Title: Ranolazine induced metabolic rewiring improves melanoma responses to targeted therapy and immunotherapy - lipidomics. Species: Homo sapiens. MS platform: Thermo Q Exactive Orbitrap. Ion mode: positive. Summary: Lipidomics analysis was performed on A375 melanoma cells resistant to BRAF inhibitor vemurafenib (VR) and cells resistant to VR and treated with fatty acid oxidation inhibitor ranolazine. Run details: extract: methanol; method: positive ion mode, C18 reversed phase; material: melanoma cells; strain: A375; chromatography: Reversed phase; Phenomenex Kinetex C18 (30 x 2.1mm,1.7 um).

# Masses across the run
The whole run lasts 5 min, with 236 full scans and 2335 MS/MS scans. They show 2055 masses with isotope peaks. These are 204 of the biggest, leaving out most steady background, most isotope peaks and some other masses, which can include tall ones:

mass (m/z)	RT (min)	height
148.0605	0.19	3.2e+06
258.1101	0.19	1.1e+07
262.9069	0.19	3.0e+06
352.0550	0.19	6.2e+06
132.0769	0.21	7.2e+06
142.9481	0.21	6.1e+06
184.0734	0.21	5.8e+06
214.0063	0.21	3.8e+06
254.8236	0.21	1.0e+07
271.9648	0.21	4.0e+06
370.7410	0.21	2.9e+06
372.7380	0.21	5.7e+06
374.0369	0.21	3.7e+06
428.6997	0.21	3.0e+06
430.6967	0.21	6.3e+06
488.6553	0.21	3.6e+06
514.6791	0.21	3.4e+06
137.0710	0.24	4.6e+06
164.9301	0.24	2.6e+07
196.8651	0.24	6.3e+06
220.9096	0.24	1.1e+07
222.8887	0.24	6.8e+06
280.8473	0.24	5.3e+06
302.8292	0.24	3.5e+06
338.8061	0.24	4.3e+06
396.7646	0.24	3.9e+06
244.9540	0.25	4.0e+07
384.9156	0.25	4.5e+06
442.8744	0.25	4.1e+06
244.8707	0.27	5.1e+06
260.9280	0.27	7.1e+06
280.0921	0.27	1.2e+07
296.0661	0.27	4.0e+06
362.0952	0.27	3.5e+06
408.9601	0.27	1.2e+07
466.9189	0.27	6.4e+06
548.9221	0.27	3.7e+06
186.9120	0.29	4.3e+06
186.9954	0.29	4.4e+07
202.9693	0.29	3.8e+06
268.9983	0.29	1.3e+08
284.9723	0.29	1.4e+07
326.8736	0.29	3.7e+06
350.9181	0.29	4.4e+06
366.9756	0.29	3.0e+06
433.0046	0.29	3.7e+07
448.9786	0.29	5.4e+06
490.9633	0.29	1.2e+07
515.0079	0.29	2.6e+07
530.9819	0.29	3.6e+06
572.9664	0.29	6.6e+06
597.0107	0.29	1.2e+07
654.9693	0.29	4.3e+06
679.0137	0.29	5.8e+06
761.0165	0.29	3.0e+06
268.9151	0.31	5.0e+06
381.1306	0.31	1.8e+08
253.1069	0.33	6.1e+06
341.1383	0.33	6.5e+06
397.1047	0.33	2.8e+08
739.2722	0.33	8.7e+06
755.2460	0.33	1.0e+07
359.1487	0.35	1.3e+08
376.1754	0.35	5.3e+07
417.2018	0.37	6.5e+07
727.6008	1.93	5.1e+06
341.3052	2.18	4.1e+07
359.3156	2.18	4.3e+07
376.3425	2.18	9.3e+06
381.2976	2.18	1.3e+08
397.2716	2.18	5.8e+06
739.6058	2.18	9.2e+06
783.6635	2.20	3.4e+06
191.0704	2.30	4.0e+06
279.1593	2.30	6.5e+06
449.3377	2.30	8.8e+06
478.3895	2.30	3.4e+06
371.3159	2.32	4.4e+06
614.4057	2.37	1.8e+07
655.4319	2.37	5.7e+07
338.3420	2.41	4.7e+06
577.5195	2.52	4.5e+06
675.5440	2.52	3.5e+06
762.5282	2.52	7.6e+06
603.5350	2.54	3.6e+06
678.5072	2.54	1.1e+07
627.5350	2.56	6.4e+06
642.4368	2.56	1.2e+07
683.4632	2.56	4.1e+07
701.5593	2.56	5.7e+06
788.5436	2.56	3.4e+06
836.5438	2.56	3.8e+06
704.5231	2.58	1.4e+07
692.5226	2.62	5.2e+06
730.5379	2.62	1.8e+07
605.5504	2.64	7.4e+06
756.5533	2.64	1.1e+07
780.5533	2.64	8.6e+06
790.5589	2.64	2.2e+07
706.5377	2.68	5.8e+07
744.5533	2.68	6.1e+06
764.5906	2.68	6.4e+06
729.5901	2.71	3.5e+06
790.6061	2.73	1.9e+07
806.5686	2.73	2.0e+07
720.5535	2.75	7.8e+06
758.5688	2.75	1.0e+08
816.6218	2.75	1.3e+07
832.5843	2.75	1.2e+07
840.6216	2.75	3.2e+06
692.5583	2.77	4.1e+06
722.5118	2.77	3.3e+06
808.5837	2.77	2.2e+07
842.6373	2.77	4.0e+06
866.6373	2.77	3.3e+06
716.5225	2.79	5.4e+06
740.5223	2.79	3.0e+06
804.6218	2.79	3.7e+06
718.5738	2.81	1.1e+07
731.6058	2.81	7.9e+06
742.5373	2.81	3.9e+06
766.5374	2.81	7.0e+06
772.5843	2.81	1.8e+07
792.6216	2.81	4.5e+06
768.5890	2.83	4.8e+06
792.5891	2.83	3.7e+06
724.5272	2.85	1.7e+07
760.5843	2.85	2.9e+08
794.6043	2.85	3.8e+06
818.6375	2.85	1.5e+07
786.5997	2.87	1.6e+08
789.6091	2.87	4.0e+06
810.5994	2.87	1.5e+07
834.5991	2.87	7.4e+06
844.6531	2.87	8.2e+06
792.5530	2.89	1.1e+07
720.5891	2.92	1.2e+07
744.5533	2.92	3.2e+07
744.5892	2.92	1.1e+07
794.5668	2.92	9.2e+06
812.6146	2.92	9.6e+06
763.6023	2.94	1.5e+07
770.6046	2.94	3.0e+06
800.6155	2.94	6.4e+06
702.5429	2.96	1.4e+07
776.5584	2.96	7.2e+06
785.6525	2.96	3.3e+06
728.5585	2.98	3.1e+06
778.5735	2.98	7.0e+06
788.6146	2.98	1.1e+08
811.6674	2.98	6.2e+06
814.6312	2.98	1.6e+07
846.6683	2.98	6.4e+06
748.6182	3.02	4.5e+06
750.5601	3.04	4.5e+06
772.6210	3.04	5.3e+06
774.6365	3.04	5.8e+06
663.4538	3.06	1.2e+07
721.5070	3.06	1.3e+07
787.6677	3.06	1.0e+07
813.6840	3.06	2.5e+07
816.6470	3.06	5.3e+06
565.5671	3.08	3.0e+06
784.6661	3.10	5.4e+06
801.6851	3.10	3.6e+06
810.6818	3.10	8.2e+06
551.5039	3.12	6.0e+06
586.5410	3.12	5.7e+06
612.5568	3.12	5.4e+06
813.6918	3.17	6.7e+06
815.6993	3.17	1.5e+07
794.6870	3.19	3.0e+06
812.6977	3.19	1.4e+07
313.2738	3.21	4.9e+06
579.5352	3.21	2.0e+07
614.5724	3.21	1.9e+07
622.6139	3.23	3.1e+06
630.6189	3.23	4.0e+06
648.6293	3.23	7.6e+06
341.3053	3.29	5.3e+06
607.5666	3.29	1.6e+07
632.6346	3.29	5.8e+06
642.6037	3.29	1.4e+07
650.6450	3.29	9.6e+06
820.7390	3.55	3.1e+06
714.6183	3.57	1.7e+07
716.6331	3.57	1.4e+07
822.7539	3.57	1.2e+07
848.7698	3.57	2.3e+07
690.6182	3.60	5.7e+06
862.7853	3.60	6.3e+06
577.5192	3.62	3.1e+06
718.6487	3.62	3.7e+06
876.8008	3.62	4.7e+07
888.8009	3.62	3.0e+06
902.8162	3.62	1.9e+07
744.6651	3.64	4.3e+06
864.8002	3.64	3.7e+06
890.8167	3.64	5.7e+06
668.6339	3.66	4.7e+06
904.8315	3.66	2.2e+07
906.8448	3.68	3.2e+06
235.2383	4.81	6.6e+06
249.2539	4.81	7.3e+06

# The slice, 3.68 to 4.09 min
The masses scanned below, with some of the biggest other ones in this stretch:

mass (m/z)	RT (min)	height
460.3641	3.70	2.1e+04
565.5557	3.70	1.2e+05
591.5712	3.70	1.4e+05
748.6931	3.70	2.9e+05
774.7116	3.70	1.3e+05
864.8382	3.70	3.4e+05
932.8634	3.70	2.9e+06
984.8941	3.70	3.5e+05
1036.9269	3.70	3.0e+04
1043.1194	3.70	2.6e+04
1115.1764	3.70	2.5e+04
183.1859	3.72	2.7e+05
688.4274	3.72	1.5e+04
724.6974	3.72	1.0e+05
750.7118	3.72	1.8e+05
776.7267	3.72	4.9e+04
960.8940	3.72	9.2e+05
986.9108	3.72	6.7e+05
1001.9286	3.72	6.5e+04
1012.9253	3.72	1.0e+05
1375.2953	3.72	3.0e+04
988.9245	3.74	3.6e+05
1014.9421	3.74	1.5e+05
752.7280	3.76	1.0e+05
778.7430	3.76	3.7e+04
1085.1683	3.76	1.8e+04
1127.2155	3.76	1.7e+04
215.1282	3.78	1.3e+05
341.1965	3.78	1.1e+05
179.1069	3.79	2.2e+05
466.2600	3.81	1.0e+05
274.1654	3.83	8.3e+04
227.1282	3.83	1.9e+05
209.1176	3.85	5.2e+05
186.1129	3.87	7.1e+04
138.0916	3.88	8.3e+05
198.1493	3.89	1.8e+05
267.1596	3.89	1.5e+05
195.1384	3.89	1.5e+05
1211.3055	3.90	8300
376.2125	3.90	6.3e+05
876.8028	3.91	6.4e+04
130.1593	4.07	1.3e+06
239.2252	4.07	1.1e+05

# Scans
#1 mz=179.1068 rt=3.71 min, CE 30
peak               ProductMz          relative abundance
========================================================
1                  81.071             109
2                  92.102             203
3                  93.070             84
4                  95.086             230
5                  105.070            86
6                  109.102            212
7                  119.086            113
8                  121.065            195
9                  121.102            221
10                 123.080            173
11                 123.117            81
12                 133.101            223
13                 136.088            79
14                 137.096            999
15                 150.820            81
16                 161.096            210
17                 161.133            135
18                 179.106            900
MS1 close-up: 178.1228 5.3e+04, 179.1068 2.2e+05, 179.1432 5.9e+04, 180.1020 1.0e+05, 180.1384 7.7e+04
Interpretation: Ion formula C11H15O2+; adduct and structure open. Estimated probability 1.00.
Fragment ions: 179.106 C11H15O2+ (precursor); 137.096 C9H13O+; 133.101 C10H13+; 123.117 C9H15+; 123.080 C8H11O+; 121.102 C9H13+; 121.065 C8H9O+; 119.086 C9H11+; 109.102 C8H13+; 105.070 C8H9+; 95.086 C7H11+; 93.070 C7H9+; 81.071 C6H9+

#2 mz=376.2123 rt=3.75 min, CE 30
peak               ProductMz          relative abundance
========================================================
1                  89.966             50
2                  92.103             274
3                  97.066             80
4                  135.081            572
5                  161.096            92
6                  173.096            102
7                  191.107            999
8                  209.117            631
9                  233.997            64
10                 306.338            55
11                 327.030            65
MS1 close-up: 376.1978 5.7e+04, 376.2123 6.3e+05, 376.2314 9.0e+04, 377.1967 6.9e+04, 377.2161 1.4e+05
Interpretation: Ion formula C21H30NO5+; adduct and structure open. This ion alone may not settle the call. Estimated probability 0.98.
Fragment ions: 191.107 C12H15O2+; 173.096 C12H13O+; 161.096 C11H13O+; 135.081 C9H11O+; 97.066 C6H9O+

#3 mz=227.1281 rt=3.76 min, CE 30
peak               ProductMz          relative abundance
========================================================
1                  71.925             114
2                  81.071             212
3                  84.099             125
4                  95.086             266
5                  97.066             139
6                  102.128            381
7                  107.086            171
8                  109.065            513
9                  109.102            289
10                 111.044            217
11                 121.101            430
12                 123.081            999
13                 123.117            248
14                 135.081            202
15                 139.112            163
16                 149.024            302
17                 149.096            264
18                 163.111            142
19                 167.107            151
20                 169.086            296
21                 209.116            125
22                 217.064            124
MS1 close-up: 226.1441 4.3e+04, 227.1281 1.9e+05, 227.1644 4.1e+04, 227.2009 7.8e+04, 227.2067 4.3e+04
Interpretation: C12H19O4+; most likely C12H18O4 as [M+H]+. No structure assigned. Estimated probability 0.71. The spectrum may be mixed.
Fragment ions: 169.086 C9H13O3+; 167.107 C10H15O2+; 149.096 C10H13O+; 139.112 C9H15O+; 135.081 C9H11O+; 123.117 C9H15+; 123.081 C8H11O+; 121.101 C9H13+; 111.044 C6H7O2+; 109.102 C8H13+; 109.065 C7H9O+; 107.086 C8H11+; 97.066 C6H9O+; 95.086 C7H11+; 81.071 C6H9+

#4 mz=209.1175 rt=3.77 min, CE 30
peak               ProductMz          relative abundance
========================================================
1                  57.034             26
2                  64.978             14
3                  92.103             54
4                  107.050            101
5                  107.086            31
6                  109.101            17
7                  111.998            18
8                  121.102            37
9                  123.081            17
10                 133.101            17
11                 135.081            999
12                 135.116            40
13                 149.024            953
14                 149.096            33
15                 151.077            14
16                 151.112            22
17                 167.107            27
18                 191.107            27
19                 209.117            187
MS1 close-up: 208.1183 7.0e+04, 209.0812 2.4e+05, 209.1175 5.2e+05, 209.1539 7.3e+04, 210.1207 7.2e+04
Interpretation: Ion formula C12H17O3+; adduct and structure open. Possibly formed in the source. Estimated probability 0.99.
Fragment ions: 209.117 C12H17O3+ (precursor); 135.081 C9H11O+; 107.050 C7H7O+

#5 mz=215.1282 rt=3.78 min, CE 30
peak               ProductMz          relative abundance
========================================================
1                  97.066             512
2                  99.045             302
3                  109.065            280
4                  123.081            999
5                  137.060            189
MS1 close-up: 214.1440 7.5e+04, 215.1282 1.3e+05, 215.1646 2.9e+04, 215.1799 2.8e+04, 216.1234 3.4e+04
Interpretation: C11H19O4+; most likely C11H18O4 as [M+H]+. No structure assigned. Estimated probability 0.91.
Fragment ions: 137.060 C8H9O2+; 123.081 C8H11O+; 109.065 C7H9O+; 99.045 C5H7O2+; 97.066 C6H9O+

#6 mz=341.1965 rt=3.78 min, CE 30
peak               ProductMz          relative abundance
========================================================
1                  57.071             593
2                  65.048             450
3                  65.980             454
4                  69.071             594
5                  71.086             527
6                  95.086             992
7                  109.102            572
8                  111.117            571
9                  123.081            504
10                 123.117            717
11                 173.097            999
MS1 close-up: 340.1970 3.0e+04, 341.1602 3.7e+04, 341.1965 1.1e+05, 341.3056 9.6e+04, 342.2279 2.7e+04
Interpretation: Best ion formula, uncertain: C18H29O6+. This spectrum alone may not be enough to confirm it. Estimated probability 0.63. The spectrum may be mixed.
Fragment ions: 173.097 C12H13O+; 123.117 C9H15+; 123.081 C8H11O+; 111.117 C8H15+; 109.102 C8H13+; 95.086 C7H11+; 71.086 C5H11+; 69.071 C5H9+; 57.071 C4H9+

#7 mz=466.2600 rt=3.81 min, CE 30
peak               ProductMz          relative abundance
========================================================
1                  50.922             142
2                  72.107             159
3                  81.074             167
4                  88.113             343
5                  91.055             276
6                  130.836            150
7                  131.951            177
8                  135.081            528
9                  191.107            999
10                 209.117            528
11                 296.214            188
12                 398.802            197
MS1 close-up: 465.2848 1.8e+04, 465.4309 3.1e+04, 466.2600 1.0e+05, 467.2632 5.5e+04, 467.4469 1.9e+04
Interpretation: Ion formula C28H36NO5+; adduct and structure open. Estimated probability 0.93. Likely class: Benzene and substituted derivatives.
Fragment ions: 191.107 C12H15O2+; 135.081 C9H11O+; 91.055 C7H7+

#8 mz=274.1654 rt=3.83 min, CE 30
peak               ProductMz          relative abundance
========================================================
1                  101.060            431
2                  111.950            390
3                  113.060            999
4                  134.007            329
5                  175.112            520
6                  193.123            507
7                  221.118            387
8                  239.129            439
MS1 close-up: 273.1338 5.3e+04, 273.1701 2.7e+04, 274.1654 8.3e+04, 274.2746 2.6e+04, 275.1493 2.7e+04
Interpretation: C13H24NO5+; most likely C13H20O5 as [M+NH4]+. No structure assigned. Estimated probability 0.93.
Chance of each structure for C13H20O5 [M+NH4]+: CC1CC(C)(C2OC(=O)C(C)C(O)C2C)OC1=O 13%; not listed 87%
Fragment ions: 239.129 C13H19O4+; 221.118 C13H17O3+; 193.123 C12H17O2+; 175.112 C12H15O+; 113.060 C6H9O2+; 101.060 C5H9O2+

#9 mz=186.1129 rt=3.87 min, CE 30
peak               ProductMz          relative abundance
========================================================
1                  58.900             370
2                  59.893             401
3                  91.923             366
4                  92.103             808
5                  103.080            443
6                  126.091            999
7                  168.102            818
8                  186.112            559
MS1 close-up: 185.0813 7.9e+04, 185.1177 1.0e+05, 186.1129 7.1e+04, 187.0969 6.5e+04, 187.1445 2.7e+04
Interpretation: Tentatively Ecgonine, CN1C2CCC1C(C(=O)O)C(O)C2 (C9H15NO3, [M+H]+).

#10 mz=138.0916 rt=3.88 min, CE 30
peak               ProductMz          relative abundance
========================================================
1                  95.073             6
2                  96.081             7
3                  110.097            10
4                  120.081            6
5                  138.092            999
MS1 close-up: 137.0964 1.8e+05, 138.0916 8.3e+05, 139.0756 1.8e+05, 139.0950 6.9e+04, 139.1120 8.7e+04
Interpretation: C8H12NO+; most likely C8H11NO as [M+H]+. No structure assigned. Estimated probability 0.79.
Fragment ions: 138.092 C8H12NO+ (precursor); 120.081 C8H10N+; 110.097 C7H12N+; 96.081 C6H10N+

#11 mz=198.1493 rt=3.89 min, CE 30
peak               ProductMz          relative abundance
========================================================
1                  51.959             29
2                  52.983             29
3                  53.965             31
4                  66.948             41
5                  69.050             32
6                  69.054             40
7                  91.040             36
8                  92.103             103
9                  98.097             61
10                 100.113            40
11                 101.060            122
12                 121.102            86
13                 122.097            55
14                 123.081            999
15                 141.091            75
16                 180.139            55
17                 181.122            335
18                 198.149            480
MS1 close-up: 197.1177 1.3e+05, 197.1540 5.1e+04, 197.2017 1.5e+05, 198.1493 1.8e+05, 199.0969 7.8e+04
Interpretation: Ion formula C11H20NO2+; adduct and structure open. Estimated probability 1.00.
Fragment ions: 198.149 C11H20NO2+ (precursor); 181.122 C11H17O2+; 180.139 C11H18NO+; 141.091 C8H13O2+; 123.081 C8H11O+; 122.097 C8H12N+; 121.102 C9H13+; 101.060 C5H9O2+; 100.113 C6H14N+; 98.097 C6H12N+

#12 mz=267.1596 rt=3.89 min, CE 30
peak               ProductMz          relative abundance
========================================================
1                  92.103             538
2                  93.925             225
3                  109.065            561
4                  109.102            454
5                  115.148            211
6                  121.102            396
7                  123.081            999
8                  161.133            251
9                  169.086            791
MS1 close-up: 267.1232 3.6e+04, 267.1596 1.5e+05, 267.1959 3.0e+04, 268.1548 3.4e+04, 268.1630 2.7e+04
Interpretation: Ion formula C15H23O4+; adduct and structure open. Estimated probability 1.00.
Fragment ions: 169.086 C9H13O3+; 161.133 C12H17+; 123.081 C8H11O+; 121.102 C9H13+; 115.148 C8H19+; 109.102 C8H13+; 109.065 C7H9O+

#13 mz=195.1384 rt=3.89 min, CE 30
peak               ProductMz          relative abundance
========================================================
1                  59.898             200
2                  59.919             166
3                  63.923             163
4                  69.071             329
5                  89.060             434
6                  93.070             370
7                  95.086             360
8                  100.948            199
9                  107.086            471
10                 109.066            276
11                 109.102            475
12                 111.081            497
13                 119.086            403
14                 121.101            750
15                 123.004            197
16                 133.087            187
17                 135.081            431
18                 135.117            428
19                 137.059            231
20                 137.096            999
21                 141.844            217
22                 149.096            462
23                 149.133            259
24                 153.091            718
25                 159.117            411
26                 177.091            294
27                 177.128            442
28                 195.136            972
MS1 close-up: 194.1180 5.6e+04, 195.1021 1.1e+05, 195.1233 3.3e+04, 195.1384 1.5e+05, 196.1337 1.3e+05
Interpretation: Mass differences fit H2O to 177.128, C3H6 to 153.091, C2H6O to 149.096, C2H4O2 to 135.117. Small ions: 149.133 C11H17+, 135.117 C10H15+, 135.081 C9H11O+, 121.101 C9H13+, 119.086 C9H11+, 109.102 C8H13+, 109.066 C7H9O+, 107.086 C8H11+, 95.086 C7H11+, 93.070 C7H9+, 89.060 C4H9O2+, 69.071 C5H9+. Often a marker: 89.060 (polyethylene glycol unit); isomers are possible. Formula: undetermined. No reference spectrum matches. The spectrum may be mixed.

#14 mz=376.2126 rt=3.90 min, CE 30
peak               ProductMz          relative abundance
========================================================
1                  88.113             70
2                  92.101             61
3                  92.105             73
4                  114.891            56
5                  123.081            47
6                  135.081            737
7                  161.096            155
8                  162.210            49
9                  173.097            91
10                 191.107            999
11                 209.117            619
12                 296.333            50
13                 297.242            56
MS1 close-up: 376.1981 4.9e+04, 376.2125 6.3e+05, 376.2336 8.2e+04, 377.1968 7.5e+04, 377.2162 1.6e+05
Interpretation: Ion formula C21H30NO5+; adduct and structure open. Estimated probability 1.00. Likely class: Benzene and substituted derivatives.
Fragment ions: 191.107 C12H15O2+; 173.097 C12H13O+; 161.096 C11H13O+; 135.081 C9H11O+; 123.081 C8H11O+

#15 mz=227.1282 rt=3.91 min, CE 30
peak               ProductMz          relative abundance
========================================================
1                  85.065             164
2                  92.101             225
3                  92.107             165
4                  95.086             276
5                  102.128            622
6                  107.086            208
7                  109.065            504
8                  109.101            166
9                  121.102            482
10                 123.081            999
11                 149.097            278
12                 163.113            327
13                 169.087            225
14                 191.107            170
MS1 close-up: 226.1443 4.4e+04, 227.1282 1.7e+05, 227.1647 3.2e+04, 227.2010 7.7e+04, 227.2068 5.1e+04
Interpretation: C12H19O4+; most likely C12H18O4 as [M+H]+. No structure assigned. Estimated probability 0.94.
Fragment ions: 191.107 C12H15O2+; 169.087 C9H13O3+; 163.113 C11H15O+; 149.097 C10H13O+; 123.081 C8H11O+; 121.102 C9H13+; 109.101 C8H13+; 109.065 C7H9O+; 107.086 C8H11+; 95.086 C7H11+; 85.065 C5H9O+

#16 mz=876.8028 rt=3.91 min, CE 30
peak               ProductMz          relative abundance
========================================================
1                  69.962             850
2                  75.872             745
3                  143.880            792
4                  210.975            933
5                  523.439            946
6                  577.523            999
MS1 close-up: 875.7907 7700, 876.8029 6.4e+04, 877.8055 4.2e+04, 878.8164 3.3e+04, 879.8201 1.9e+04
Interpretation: Best ion formula, uncertain: C55H106NO6+.

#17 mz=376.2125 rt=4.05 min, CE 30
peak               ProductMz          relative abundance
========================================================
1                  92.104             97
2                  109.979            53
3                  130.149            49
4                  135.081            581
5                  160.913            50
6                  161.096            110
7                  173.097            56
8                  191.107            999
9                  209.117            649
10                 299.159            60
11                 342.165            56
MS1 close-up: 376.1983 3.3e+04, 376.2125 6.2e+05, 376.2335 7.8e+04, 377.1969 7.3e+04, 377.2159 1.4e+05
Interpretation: Likely Bisphenol A (2,3-dihydroxypropyl) glycidyl ether, CC(C)(c1ccc(OCC(O)CO)cc1)c1ccc(OCC2CO2)cc1 (C21H26O5, [M+NH4]+). Estimated probability 0.88. Likely class: Benzene and substituted derivatives.
Chance of each structure for C21H26O5 [M+NH4]+: Bisphenol A (2,3-dihydroxypropyl) glycidyl ether, CC(C)(c1ccc(OCC(O)CO)cc1)c1ccc(OCC2CO2)cc1 88%; not listed 12%
Fragment ions: 191.107 C12H15O2+ (*C(C)(C)c1ccc(OCC2CO2)cc1); 173.097 C12H13O+; 161.096 C11H13O+; 135.081 C9H11O+

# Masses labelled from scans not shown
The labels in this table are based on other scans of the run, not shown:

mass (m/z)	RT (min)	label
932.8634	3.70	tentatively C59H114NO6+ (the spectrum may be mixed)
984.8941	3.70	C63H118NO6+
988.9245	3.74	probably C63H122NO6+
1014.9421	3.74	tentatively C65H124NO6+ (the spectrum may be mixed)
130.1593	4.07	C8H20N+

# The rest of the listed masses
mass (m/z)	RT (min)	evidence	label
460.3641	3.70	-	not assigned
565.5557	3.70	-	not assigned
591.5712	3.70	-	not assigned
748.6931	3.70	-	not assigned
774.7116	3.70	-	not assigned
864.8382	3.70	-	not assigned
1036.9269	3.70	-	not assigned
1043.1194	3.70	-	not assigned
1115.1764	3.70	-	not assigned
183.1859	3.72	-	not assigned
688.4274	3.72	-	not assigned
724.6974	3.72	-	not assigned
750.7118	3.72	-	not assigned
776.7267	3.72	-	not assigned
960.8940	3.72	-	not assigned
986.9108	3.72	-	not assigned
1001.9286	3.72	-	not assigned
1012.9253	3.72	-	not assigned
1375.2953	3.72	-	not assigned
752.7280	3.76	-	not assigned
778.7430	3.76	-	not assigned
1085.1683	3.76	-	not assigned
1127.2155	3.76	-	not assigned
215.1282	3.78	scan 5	probably C11H18O4 [M+H]+
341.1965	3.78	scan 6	tentatively C18H29O6+ (the spectrum may be mixed)
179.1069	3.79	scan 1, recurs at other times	C11H15O2+ (perhaps background, or a peak's tail)
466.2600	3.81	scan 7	C28H36NO5+
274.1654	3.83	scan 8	probably C13H20O5 [M+NH4]+
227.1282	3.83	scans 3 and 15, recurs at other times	probably C12H18O4 [M+H]+ (the spectrum may be mixed) (perhaps background, or a peak's tail)
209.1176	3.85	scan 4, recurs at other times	C12H17O3+ (perhaps background, or a peak's tail)
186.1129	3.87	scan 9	tentatively Ecgonine, C9H15NO3 [M+H]+
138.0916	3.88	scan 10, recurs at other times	probably C8H11NO [M+H]+ (perhaps background, or a peak's tail)
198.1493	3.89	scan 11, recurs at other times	C11H20NO2+ (perhaps background, or a peak's tail)
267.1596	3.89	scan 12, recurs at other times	C15H23O4+ (perhaps background, or a peak's tail)
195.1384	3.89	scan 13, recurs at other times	not assigned (perhaps background, or a peak's tail)
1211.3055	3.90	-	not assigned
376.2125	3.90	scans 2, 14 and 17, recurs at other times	likely Bisphenol A (2,3-dihydroxypropyl) glycidyl ether, C21H26O5 [M+NH4]+, usually a lab contaminant (perhaps background, or a peak's tail)
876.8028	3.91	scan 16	tentatively C55H106NO6+
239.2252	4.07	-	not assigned